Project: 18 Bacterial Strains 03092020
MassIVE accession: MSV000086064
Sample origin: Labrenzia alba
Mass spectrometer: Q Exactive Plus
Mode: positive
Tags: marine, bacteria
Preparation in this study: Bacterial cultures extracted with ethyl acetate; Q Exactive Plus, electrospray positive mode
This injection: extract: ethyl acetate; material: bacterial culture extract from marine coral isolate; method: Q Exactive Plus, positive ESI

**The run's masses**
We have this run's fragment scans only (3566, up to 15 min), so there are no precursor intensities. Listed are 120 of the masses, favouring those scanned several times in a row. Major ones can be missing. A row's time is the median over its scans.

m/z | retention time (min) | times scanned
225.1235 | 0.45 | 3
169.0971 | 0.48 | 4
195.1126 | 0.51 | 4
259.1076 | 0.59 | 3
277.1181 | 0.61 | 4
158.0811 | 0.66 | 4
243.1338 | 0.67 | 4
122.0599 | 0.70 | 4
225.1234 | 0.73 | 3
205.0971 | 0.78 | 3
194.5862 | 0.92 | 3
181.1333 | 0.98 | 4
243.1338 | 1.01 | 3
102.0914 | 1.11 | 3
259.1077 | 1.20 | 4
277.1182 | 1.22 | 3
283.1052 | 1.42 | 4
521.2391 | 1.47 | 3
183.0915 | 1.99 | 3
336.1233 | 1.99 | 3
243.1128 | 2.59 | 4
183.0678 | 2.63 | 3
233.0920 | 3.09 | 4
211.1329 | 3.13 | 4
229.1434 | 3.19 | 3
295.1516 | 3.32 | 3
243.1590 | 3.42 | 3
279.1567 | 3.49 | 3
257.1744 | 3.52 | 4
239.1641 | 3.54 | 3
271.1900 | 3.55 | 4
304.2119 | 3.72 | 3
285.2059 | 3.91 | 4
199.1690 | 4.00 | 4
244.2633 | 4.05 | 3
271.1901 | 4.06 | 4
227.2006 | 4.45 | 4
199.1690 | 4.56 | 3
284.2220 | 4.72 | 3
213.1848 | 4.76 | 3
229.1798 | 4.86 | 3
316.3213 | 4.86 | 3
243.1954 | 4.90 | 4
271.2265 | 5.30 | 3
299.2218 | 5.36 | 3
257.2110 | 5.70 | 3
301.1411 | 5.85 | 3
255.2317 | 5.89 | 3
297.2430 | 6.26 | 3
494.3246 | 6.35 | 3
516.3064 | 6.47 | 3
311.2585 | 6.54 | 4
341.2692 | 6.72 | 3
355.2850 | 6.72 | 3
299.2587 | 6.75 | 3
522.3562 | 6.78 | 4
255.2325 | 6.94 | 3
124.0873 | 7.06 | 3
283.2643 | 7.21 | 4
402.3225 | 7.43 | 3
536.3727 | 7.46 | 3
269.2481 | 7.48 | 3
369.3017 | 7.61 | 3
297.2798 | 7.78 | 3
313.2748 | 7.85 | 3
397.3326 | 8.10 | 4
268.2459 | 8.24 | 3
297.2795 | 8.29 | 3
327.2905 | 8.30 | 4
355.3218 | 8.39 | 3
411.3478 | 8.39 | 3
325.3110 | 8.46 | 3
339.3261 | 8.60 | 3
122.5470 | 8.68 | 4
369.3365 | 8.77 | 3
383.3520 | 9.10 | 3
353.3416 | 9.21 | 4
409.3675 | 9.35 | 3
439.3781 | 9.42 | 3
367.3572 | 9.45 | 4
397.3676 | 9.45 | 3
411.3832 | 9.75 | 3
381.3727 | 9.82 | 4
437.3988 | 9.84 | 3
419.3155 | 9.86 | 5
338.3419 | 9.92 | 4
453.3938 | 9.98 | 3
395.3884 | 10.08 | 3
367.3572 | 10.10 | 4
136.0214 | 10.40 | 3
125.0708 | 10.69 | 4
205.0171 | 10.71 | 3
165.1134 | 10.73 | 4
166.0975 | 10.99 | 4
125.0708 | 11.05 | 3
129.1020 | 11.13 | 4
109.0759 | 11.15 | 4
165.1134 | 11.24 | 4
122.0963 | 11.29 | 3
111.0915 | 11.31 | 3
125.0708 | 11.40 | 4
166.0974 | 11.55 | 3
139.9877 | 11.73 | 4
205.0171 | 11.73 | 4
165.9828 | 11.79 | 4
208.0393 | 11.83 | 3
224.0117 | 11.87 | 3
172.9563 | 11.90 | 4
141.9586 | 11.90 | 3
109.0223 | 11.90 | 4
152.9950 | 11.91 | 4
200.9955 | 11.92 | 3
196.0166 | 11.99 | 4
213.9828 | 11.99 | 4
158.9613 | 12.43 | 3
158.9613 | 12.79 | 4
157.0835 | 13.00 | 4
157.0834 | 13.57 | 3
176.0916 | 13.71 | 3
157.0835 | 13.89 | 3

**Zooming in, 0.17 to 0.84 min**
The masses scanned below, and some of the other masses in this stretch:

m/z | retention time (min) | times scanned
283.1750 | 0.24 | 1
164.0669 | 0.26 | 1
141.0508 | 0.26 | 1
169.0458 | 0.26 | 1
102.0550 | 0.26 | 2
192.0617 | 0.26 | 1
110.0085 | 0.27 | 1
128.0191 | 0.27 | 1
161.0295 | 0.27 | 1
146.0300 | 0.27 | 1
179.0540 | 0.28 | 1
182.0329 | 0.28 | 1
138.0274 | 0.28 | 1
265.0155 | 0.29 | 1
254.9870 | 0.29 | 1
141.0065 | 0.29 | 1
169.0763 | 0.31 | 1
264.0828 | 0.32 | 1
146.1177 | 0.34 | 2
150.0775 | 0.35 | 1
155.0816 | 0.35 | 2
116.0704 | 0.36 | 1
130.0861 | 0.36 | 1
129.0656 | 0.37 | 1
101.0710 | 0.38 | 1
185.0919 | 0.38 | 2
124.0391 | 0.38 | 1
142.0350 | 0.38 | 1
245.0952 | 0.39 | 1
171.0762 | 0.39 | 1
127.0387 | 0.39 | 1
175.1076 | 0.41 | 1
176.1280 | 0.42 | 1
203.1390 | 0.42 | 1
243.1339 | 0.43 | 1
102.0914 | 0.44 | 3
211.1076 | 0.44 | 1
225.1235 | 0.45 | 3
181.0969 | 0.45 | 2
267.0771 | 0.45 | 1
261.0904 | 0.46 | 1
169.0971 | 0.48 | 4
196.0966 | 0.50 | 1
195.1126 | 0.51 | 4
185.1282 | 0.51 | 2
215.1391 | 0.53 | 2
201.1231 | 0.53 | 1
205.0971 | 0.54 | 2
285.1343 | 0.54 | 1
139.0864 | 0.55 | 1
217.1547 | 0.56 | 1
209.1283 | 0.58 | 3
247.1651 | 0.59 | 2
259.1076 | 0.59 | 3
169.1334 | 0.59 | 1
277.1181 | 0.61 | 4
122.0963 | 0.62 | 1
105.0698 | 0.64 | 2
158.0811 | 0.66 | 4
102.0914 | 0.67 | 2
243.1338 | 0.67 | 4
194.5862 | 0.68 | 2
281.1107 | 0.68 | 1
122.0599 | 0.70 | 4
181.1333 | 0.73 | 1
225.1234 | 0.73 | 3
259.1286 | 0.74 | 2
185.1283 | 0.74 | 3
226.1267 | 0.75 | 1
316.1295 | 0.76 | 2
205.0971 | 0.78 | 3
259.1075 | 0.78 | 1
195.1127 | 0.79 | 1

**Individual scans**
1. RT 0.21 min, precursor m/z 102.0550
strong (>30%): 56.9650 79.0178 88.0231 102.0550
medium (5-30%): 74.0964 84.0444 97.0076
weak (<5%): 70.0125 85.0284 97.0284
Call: Ion formula probably C4H8NO2+. Much of the strong signal is not assigned to this ion.

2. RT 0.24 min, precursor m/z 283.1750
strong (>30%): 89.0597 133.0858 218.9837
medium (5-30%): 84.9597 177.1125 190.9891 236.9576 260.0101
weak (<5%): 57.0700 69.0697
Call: [M+H]+ of C12H26O7; best candidate, uncertain: Hexaethylene glycol, OCCOCCOCCOCCOCCOCCO. Confidence 0.56.
Peaks: 177.1125: C8H17O4+; 133.0858: C6H13O3+; 89.0597: C4H9O2+; 69.0697: C5H9+; 57.0700: C4H9+
Candidates for C12H26O7 [M+H]+, with the chance of each: 0.56 Hexaethylene glycol, OCCOCCOCCOCCOCCOCCO; 0.44 other

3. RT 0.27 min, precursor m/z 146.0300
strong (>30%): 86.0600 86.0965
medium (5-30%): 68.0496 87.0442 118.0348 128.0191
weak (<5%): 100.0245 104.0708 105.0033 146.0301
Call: Mass differences fit H2O to 128.0191. Formula: undetermined. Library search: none.

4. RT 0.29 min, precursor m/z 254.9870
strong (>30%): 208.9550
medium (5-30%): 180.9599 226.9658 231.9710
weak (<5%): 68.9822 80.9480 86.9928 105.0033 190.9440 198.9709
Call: Reads as inorganic or metal-containing ion. Confidence 0.80.

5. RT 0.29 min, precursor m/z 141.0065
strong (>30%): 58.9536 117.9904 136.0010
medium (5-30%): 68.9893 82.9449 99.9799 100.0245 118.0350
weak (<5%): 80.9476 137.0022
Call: Likely magnesium adduct ion: MgC4H6N2Cl+. Confidence 0.69.

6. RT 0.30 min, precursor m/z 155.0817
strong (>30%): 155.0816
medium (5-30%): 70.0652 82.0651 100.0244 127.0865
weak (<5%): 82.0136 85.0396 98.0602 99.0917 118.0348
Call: Cyclo-prolylglycine, O=C1NCC(=O)N2CCCC12 or a close isomer (C7H10N2O2, [M+H]+). Confidence 0.91.
Peaks: 155.0816: C7H11N2O2+ (precursor); 127.0865: C6H11N2O+ loss of CO; 99.0917: C5H11N2+ loss of C2O2; 98.0602: C5H8NO+ loss of C2H3NO; 85.0396: C3H5N2O+ loss of C4H6O; 82.0651: C5H8N+ loss of C2H3NO2; 70.0652: C4H8N+ loss of C3H3NO2

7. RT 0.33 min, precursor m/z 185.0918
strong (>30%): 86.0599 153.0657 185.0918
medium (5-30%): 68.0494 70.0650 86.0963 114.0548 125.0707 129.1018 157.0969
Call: The ion is C8H13N2O3+. Confidence 0.97.
Peaks: 185.0918: C8H13N2O3+ (precursor); 157.0969: C7H13N2O2+ loss of CO; 153.0657: C7H9N2O2+ loss of CH4O; 129.1018: C6H13N2O+ loss of C2O2; 125.0707: C6H9N2O+ loss of C2H4O2; 114.0548: C5H8NO2+ loss of C3H5NO; 86.0963: C5H12N+ loss of C3HNO3; 86.0599: C4H8NO+ loss of C4H5NO2; 70.0650: C4H8N+; 68.0494: C4H6N+
Candidates for C8H12N2O3 [M+H]+, with the chance of each: 0.11 S,R,R-cyclo(Ala, OHPro), CC1N=C(O)C2CC(O)CN2C1=O; 0.89 other

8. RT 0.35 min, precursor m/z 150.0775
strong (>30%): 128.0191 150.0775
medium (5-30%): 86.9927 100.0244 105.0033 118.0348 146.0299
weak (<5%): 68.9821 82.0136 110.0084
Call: Ion formula probably C6H8N5+. Much of the strong signal is not assigned to this ion.

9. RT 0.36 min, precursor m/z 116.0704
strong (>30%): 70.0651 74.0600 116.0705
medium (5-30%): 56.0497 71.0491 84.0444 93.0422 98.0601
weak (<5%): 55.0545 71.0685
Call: The ion is C5H10NO2+. Possibly formed in the source. Confidence 1.00.
Peaks: 116.0705: C5H10NO2+ (precursor); 98.0601: C5H8NO+ loss of H2O; 84.0444: C4H6NO+ loss of CH4O; 74.0600: C3H8NO+ loss of C2H2O; 71.0491: C4H7O+ loss of CH3NO; 70.0651: C4H8N+ loss of CH2O2; 56.0497: C3H6N+ loss of C2H4O2; 55.0545: C4H7+ loss of CH3NO2

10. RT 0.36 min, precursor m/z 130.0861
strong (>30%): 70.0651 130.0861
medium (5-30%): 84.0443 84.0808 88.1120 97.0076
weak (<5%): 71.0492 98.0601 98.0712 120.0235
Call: The ion is C6H12NO2+. Confidence 1.00.
Peaks: 130.0861: C6H12NO2+ (precursor); 84.0808: C5H10N+ loss of CH2O2; 84.0443: C4H6NO+ loss of C2H6O; 71.0492: C4H7O+ loss of C2H5NO; 70.0651: C4H8N+ loss of C2H4O2

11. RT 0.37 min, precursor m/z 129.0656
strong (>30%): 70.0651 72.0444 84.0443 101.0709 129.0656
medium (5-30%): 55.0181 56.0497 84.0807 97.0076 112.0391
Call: The ion is C5H9N2O2+. Confidence 1.00.
Peaks: 129.0656: C5H9N2O2+ (precursor); 112.0391: C5H6NO2+ loss of NH3; 101.0709: C4H9N2O+ loss of CO; 84.0443: C4H6NO+ loss of CH3NO; 72.0444: C3H6NO+ loss of C2H3NO; 70.0651: C4H8N+ loss of CHNO2; 56.0497: C3H6N+ loss of C2H3NO2; 55.0181: C3H3O+ loss of C2H6N2O

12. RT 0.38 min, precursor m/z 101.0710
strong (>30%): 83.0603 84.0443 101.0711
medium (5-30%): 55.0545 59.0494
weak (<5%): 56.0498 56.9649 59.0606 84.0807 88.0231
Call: The ion is C4H9N2O+. Confidence 1.00.
Peaks: 101.0711: C4H9N2O+ (precursor); 84.0443: C4H6NO+ loss of NH3; 83.0603: C4H7N2+ loss of H2O; 59.0606: C2H7N2+ loss of C2H2O; 59.0494: C3H7O+ loss of CH2N2; 56.0498: C3H6N+ loss of CH3NO

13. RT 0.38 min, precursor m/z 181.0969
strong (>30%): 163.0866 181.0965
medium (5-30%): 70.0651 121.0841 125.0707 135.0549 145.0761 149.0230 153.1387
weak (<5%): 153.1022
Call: The ion is C9H13N2O2+. Confidence 0.99.
Peaks: 181.0965: C9H13N2O2+ (precursor); 163.0866: C9H11N2O+ loss of H2O; 153.1022: C8H13N2O+ loss of CO; 145.0761: C9H9N2+ loss of 2 H2O; 135.0549: C7H7N2O+ loss of C2H6O; 125.0707: C6H9N2O+ loss of C3H4O; 70.0651: C4H8N+

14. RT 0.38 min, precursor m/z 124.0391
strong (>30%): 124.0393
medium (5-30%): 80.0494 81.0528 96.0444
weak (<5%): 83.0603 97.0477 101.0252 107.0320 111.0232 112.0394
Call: The ion is C6H6NO2+.

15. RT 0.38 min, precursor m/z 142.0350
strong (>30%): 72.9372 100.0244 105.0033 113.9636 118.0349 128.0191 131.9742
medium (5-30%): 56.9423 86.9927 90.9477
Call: Mass differences fit C2H2O to 100.0244. Formula: undetermined. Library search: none.

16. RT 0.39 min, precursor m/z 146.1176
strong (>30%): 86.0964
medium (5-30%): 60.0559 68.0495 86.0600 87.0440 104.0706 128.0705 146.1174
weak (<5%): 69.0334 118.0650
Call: The ion is C7H16NO2+. Confidence 1.00.
Peaks: 146.1174: C7H16NO2+ (precursor); 104.0706: C4H10NO2+ loss of C3H6; 87.0440: C4H7O2+ loss of C3H9N; 86.0964: C5H12N+ loss of C2H4O2; 86.0600: C4H8NO+ loss of C3H8O; 68.0495: C4H6N+

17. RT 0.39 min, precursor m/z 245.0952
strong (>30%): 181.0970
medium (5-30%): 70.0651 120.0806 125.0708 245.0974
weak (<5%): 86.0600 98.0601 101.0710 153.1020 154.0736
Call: [M+H]+ of C10H16N2O3S; a weak lead is Cyclo(L-Pro-OMet), C[S+]([O-])CCC1NC(=O)C2CCCN2C1=O or something close to it. Confidence 0.56. Likely class: Carboxylic acids and derivatives.
Peaks: 245.0974: C10H17N2O3S+ (precursor); 181.0970: C9H13N2O2+ loss of CH4OS; 153.1020: C8H13N2O+ loss of C2H4O2S; 125.0708: C6H9N2O+; 120.0806: C8H10N+; 70.0651: C4H8N+

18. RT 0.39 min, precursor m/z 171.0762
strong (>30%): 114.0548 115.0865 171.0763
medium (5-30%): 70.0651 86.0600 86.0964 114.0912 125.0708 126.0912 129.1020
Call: The ion is C7H11N2O3+. Confidence 0.99.
Peaks: 171.0763: C7H11N2O3+ (precursor); 125.0708: C6H9N2O+ loss of CH2O2; 115.0865: C5H11N2O+ loss of C2O2; 114.0548: C5H8NO2+ loss of C2H3NO; 86.0600: C4H8NO+ loss of C3H3NO2; 70.0651: C4H8N+

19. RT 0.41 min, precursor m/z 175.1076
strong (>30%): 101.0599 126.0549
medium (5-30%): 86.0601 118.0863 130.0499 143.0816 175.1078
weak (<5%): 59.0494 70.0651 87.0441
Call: The ion is C7H15N2O3+. Confidence 0.99.
Peaks: 175.1078: C7H15N2O3+ (precursor); 143.0816: C6H11N2O2+ loss of CH4O; 130.0499: C5H8NO3+ loss of C2H7N; 126.0549: C6H8NO2+; 118.0863: C5H12NO2+ loss of C2H3NO; 101.0599: C5H9O2+ loss of C2H6N2O; 87.0441: C4H7O2+ loss of C3H8N2O; 86.0601: C4H8NO+ loss of C3H7NO2

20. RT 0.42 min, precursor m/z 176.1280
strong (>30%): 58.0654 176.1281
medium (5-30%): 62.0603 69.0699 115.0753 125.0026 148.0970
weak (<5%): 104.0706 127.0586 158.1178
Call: The ion is C8H18NO3+. Confidence 0.97.
Peaks: 176.1281: C8H18NO3+ (precursor); 158.1178: C8H16NO2+ loss of H2O; 148.0970: C6H14NO3+ loss of C2H4; 115.0753: C6H11O2+ loss of C2H7NO; 104.0706: C4H10NO2+ loss of C4H8O; 69.0699: C5H9+; 62.0603: C2H8NO+; 58.0654: C3H8N+
Candidates for C8H18NO3 [M]+, with the chance of each: 0.22 C[N+](C)(O)CCCCCC(=O)O (in silico); 0.78 other

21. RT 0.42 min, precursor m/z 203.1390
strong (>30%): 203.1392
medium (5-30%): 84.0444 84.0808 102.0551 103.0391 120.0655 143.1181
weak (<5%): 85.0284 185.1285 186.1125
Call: Likely formula C9H18N2O3 ([M+H]+, ion C9H19N2O3+). Confidence 0.98.
Peaks: 203.1392: C9H19N2O3+ (precursor); 186.1125: C9H16NO3+ loss of NH3; 185.1285: C9H17N2O2+ loss of H2O; 143.1181: C7H15N2O+ loss of C2H4O2; 120.0655: C4H10NO3+ loss of C5H9N; 103.0391: C4H7O3+; 102.0551: C4H8NO2+; 85.0284: C4H5O2+; 84.0808: C5H10N+; 84.0444: C4H6NO+

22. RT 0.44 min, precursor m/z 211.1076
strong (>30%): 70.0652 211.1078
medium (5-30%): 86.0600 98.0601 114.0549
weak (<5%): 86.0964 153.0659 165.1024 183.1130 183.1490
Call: Likely formula C10H14N2O3 ([M+H]+, ion C10H15N2O3+). Confidence 0.95.
Peaks: 211.1078: C10H15N2O3+ (precursor); 183.1130: C9H15N2O2+ loss of CO; 165.1024: C9H13N2O+ loss of CH2O2; 153.0659: C7H9N2O2+ loss of C3H6O; 114.0549: C5H8NO2+ loss of C5H7NO; 98.0601: C5H8NO+; 86.0964: C5H12N+; 86.0600: C4H8NO+; 70.0652: C4H8N+
Candidates for C10H14N2O3 [M+H]+, with the chance of each: 0.35 Cyclic-Pro-hyp, O=C1C2CC(O)CN2C(=O)C2CCCN12; 0.65 other

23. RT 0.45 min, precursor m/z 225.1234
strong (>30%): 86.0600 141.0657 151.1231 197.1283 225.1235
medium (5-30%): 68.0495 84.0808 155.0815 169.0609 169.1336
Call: The ion is C11H17N2O3+. Confidence 1.00.
Peaks: 225.1235: C11H17N2O3+ (precursor); 197.1283: C10H17N2O2+ loss of CO; 169.1336: C9H17N2O+ loss of C2O2; 169.0609: C7H9N2O3+ loss of C4H8; 155.0815: C7H11N2O2+ loss of C4H6O; 151.1231: C9H15N2+ loss of C2H2O3; 141.0657: C6H9N2O2+ loss of C5H8O; 86.0600: C4H8NO+; 84.0808: C5H10N+; 68.0495: C4H6N+

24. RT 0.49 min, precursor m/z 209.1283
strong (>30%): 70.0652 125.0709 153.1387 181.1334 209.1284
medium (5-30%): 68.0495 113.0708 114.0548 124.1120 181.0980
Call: The ion is C11H17N2O2+. Confidence 0.93.
Peaks: 209.1284: C11H17N2O2+ (precursor); 181.1334: C10H17N2O+ loss of CO; 181.0980: C9H13N2O2+ loss of C2H4; 153.1387: C9H17N2+ loss of C2O2; 125.0709: C6H9N2O+ loss of C5H8O; 124.1120: C8H14N+ loss of C3H3NO2; 114.0548: C5H8NO2+ loss of C6H9N; 113.0708: C5H9N2O+ loss of C6H8O; 70.0652: C4H8N+; 68.0495: C4H6N+

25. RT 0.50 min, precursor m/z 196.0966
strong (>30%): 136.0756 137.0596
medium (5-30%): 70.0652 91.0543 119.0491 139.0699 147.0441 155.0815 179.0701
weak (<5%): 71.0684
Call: Level 3: C10H13NO3 | [M+H]+ | Tyrosine methyl ester or isomer | COC(=O)C(N)Cc1ccc(O)cc1.
Peaks: 179.0701: C10H11O3+ loss of NH3; 147.0441: C9H7O2+; 137.0596: C8H9O2+ loss of C2H5NO; 136.0756: C8H10NO+ loss of C2H4O2; 119.0491: C8H7O+ loss of C2H7NO2; 91.0543: C7H7+

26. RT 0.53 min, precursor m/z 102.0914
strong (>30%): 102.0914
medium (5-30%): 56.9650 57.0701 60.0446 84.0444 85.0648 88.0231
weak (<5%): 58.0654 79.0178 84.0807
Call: The ion is C5H12NO+. Confidence 0.98.
Peaks: 102.0914: C5H12NO+ (precursor); 85.0648: C5H9O+ loss of NH3; 84.0807: C5H10N+ loss of H2O; 60.0446: C2H6NO+ loss of C3H6; 58.0654: C3H8N+ loss of C2H4O; 57.0701: C4H9+ loss of CH3NO

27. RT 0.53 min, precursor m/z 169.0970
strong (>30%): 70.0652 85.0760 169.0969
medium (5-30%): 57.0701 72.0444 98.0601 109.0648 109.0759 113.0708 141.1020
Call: The ion is C8H13N2O2+. Confidence 0.99.
Peaks: 169.0969: C8H13N2O2+ (precursor); 141.1020: C7H13N2O+ loss of CO; 113.0708: C5H9N2O+ loss of C3H4O; 109.0759: C6H9N2+ loss of C2H4O2; 109.0648: C7H9O+ loss of CH4N2O; 98.0601: C5H8NO+ loss of C3H5NO; 85.0760: C4H9N2+ loss of C4H4O2; 72.0444: C3H6NO+ loss of C5H7NO; 70.0652: C4H8N+ loss of C4H5NO2; 57.0701: C4H9+

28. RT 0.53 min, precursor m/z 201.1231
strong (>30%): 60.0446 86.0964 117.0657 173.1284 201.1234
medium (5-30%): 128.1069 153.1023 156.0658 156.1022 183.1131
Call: Likely formula C9H16N2O3 ([M+H]+, ion C9H17N2O3+). Confidence 0.86.
Peaks: 201.1234: C9H17N2O3+ (precursor); 183.1131: C9H15N2O2+ loss of H2O; 173.1284: C8H17N2O2+ loss of CO; 156.1022: C8H14NO2+ loss of CH3NO; 156.0658: C7H10NO3+ loss of C2H7N; 153.1023: C8H13N2O+ loss of CH4O2; 128.1069: C7H14NO+ loss of C2H3NO2; 117.0657: C4H9N2O2+ loss of C5H8O; 86.0964: C5H12N+; 60.0446: C2H6NO+

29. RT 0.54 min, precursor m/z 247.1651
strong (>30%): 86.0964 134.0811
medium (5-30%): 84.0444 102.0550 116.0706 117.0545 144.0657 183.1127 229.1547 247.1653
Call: Likely formula C11H22N2O4 ([M+H]+, ion C11H23N2O4+). Confidence 0.98.
Peaks: 247.1653: C11H23N2O4+ (precursor); 229.1547: C11H21N2O3+ loss of H2O; 183.1127: C9H15N2O2+; 144.0657: C6H10NO3+; 134.0811: C5H12NO3+; 117.0545: C5H9O3+; 116.0706: C5H10NO2+; 102.0550: C4H8NO2+; 86.0964: C5H12N+; 84.0444: C4H6NO+
Candidates for C11H22N2O4 [M+H]+, with the chance of each: 0.11 4-[(2-amino-4-methylpentanoyl)amino]-3-methoxybutanoic acid, COC(CNC(=O)C(N)CC(C)C)CC(=O)O; 0.04 COC(=O)CC(O)CNC(=O)C(N)CC(C)C (in silico); 0.85 other

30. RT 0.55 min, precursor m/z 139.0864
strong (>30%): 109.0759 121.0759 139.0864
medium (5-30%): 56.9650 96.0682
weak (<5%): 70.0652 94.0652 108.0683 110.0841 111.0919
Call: Likely formula C7H10N2O ([M+H]+, ion C7H11N2O+). Confidence 0.91.
Peaks: 139.0864: C7H11N2O+ (precursor); 121.0759: C7H9N2+ loss of H2O; 111.0919: C6H11N2+ loss of CO; 109.0759: C6H9N2+ loss of CH2O; 94.0652: C6H8N+ loss of CH3NO; 70.0652: C4H8N+ loss of C3H3NO
Candidates for C7H10N2O [M+H]+, with the chance of each: 0.30 2-(3-methylpyrazin-2-yl)ethanol, Cc1nccnc1CCO; 0.21 2-(6-methylpyrazin-2-yl)ethanol, Cc1cncc(CCO)n1; 0.05 2-(5-methylpyrazin-2-yl)ethanol, Cc1cnc(CCO)cn1; 0.03 3-(2-methyl-1H-imidazol-5-yl)prop-2-en-1-ol, Cc1ncc(C=CCO)[nH]1; 0.41 other

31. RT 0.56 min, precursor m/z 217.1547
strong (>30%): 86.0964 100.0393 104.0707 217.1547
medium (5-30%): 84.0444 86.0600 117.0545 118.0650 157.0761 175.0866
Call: Likely formula C10H20N2O3 ([M+H]+, ion C10H21N2O3+). Confidence 0.96.
Peaks: 217.1547: C10H21N2O3+ (precursor); 118.0650: C8H8N+; 117.0545: C5H9O3+; 104.0707: C4H10NO2+; 100.0393: C4H6NO2+; 86.0964: C5H12N+; 86.0600: C4H8NO+; 84.0444: C4H6NO+
Candidates for C10H20N2O3 [M+H]+, with the chance of each: 0.14 4-[[(2S)-2-amino-4-methylpentanoyl]amino]butanoic acid, CC(C)CC(N)C(=O)NCCCC(=O)O (in silico); 0.86 other

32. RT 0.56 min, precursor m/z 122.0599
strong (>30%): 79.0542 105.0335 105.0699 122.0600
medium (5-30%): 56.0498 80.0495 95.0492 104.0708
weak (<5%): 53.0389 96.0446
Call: The ion is C7H8NO+. Confidence 1.00.
Peaks: 122.0600: C7H8NO+ (precursor); 105.0335: C7H5O+ loss of NH3; 96.0446: C5H6NO+ loss of C2H2; 95.0492: C6H7O+ loss of HCN; 80.0495: C5H6N+ loss of C2H2O; 79.0542: C6H7+ loss of HNCO; 56.0498: C3H6N+ loss of C4H2O

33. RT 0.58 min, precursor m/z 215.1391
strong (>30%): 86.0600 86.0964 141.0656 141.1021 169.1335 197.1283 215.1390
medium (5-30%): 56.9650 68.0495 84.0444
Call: Likely formula C10H18N2O3 ([M+H]+, ion C10H19N2O3+). Confidence 0.73.
Peaks: 215.1390: C10H19N2O3+ (precursor); 197.1283: C10H17N2O2+ loss of H2O; 169.1335: C9H17N2O+ loss of CH2O2; 141.1021: C7H13N2O+ loss of C3H6O2; 141.0656: C6H9N2O2+ loss of C4H10O; 86.0964: C5H12N+; 86.0600: C4H8NO+; 84.0444: C4H6NO+; 68.0495: C4H6N+
Candidates for C10H18N2O3 [M+H]+, with the chance of each: 0.10 CC(C)CC1NC(=O)C(C(C)O)NC1=O; 0.90 other

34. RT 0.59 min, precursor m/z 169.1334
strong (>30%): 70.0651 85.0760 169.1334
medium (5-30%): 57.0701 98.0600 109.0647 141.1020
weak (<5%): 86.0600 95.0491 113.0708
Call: The ion is C9H17N2O+. Confidence 0.99.
Peaks: 169.1334: C9H17N2O+ (precursor); 141.1020: C7H13N2O+ loss of C2H4; 113.0708: C5H9N2O+ loss of C4H8; 109.0647: C7H9O+ loss of C2H8N2; 98.0600: C5H8NO+ loss of C4H9N; 95.0491: C6H7O+ loss of C3H10N2; 86.0600: C4H8NO+ loss of C5H9N; 85.0760: C4H9N2+ loss of C5H8O; 70.0651: C4H8N+ loss of C5H9NO; 57.0701: C4H9+

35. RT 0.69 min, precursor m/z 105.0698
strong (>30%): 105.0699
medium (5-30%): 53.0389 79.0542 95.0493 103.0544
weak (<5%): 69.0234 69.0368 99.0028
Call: The ion is C8H9+. Confidence 1.00.
Peaks: 105.0699: C8H9+ (precursor); 79.0542: C6H7+ loss of C2H2; 53.0389: C4H5+ loss of C4H4

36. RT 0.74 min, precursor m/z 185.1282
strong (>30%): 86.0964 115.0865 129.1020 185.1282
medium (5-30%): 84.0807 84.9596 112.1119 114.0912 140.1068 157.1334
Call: The ion is C9H17N2O2+. Confidence 0.99.
Peaks: 185.1282: C9H17N2O2+ (precursor); 157.1334: C8H17N2O+ loss of CO; 140.1068: C8H14NO+ loss of CH3NO; 129.1020: C6H13N2O+ loss of C3H4O; 115.0865: C5H11N2O+ loss of C4H6O; 114.0912: C6H12NO+ loss of C3H5NO; 112.1119: C7H14N+ loss of C2H3NO2; 86.0964: C5H12N+ loss of C4H5NO2; 84.0807: C5H10N+

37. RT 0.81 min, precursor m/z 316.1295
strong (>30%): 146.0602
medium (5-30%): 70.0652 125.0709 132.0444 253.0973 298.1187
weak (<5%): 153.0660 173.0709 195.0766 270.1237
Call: Likely formula C16H17N3O4 ([M+H]+, ion C16H18N3O4+). Confidence 0.98.
Peaks: 298.1187: C16H16N3O3+ loss of H2O; 253.0973: C15H13N2O2+ loss of CH5NO2; 195.0766: C9H11N2O3+; 173.0709: C10H9N2O+; 146.0602: C9H8NO+; 132.0444: C8H6NO+; 125.0709: C6H9N2O+; 70.0652: C4H8N+
Candidates for C16H17N3O4 [M+H]+, with the chance of each: 0.28 Asperochramide D, O=C1NC(CC2(O)C(=O)Nc3ccccc32)C(=O)N2CCCC12; 0.03 O=C1C2CC3(O)c4cccc(O)c4NC3N2C(=O)C2CCCN12 (in silico); 0.69 other

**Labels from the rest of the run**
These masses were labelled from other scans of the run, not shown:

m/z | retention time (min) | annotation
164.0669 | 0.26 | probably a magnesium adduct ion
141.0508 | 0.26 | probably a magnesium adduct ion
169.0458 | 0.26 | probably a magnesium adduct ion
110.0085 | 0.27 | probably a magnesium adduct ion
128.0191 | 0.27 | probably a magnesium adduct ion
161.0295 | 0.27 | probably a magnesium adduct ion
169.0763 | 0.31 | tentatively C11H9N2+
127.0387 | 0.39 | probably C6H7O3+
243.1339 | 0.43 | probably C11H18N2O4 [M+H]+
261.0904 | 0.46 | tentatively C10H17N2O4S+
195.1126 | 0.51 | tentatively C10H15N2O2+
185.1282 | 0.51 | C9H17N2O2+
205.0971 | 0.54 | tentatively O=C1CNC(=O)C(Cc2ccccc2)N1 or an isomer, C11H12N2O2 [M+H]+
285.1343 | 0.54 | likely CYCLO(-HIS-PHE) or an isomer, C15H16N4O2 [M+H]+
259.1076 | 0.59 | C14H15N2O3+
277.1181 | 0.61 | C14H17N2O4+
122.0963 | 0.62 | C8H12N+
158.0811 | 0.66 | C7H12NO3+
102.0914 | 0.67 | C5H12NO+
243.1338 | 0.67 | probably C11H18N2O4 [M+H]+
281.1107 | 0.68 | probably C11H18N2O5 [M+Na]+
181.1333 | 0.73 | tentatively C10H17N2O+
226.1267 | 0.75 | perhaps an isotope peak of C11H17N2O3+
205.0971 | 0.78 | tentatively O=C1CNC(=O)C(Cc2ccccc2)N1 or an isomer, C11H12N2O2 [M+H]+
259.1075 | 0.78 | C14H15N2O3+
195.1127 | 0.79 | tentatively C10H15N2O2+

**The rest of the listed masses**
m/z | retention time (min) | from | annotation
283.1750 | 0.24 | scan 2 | tentatively Hexaethylene glycol, C12H26O7 [M+H]+, usually a lab contaminant
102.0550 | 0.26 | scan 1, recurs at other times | tentatively C4H8NO2+ (the spectrum may be mixed) (perhaps background, or a peak's tail)
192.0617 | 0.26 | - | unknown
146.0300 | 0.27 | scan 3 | unknown
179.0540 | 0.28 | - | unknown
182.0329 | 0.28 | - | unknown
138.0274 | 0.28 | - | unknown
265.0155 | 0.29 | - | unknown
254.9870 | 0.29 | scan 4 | probably an inorganic or metal-containing ion
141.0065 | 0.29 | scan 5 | probably a magnesium adduct ion
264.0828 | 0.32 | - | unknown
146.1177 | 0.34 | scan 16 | C7H16NO2+
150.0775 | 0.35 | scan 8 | tentatively C6H8N5+ (the spectrum may be mixed)
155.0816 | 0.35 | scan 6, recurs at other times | Cyclo-prolylglycine or an isomer, C7H10N2O2 [M+H]+ (perhaps background, or a peak's tail)
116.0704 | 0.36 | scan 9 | C5H10NO2+
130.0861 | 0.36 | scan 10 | C6H12NO2+
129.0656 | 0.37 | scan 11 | C5H9N2O2+
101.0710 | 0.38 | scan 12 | C4H9N2O+
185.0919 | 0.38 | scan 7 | C8H13N2O3+
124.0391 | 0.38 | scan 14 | probably C6H6NO2+
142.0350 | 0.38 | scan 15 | unknown
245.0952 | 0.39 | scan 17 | tentatively Cyclo(L-Pro-OMet) or an isomer, C10H16N2O3S [M+H]+
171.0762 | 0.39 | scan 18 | C7H11N2O3+
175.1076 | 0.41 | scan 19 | C7H15N2O3+
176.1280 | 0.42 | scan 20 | C8H18NO3+
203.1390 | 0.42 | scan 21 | probably C9H18N2O3 [M+H]+
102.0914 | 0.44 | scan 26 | C5H12NO+
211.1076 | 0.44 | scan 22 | probably C10H14N2O3 [M+H]+
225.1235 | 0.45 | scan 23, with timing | probably [M+H-H2O]+ of the molecule that gives 243.1339 (C11H18N2O4)
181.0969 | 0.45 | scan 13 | C9H13N2O2+
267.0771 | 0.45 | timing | probably [M+Na]+ of the molecule that gives 245.0952 (tentatively Cyclo(L-Pro-OMet) or an isomer)
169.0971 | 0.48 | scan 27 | C8H13N2O2+
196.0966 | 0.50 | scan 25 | tentatively Tyrosine methyl ester or an isomer, C10H13NO3 [M+H]+
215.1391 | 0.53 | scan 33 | probably C10H18N2O3 [M+H]+
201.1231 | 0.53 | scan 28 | probably C9H16N2O3 [M+H]+
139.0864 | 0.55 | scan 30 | probably C7H10N2O [M+H]+
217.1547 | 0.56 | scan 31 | probably C10H20N2O3 [M+H]+
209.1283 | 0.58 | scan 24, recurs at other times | C11H17N2O2+ (perhaps background, or a peak's tail)
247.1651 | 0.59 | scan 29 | probably C11H22N2O4 [M+H]+
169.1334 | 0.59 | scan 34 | C9H17N2O+
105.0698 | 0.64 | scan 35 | C8H9+
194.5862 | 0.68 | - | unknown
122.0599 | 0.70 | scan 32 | C7H8NO+
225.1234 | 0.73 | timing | probably [M+H-H2O]+ of the molecule that gives 243.1338 (C11H18N2O4)
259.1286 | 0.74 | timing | probably [M+H]+ of the molecule that gives 281.1107 (C11H18N2O5)
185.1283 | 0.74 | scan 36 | C9H17N2O2+
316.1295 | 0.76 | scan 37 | probably C16H17N3O4 [M+H]+

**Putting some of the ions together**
- At 0.39 min, 2 masses probably come from one molecule, tentatively Cyclo(L-Pro-OMet) or an isomer (C10H16N2O3S): 245.0952 [M+H]+ and 267.0771 [M+Na]+.
- At 0.43 min, 2 masses probably come from one molecule, C11H18N2O4: 243.1339 [M+H]+ and 225.1235 [M+H-H2O]+.
- At 0.67 min, 2 masses probably come from one molecule, C11H18N2O4: 243.1338 [M+H]+ and 225.1234 [M+H-H2O]+.
- At 0.68 min, 2 masses probably come from one molecule, C11H18N2O5: 281.1107 [M+Na]+ and 259.1286 [M+H]+.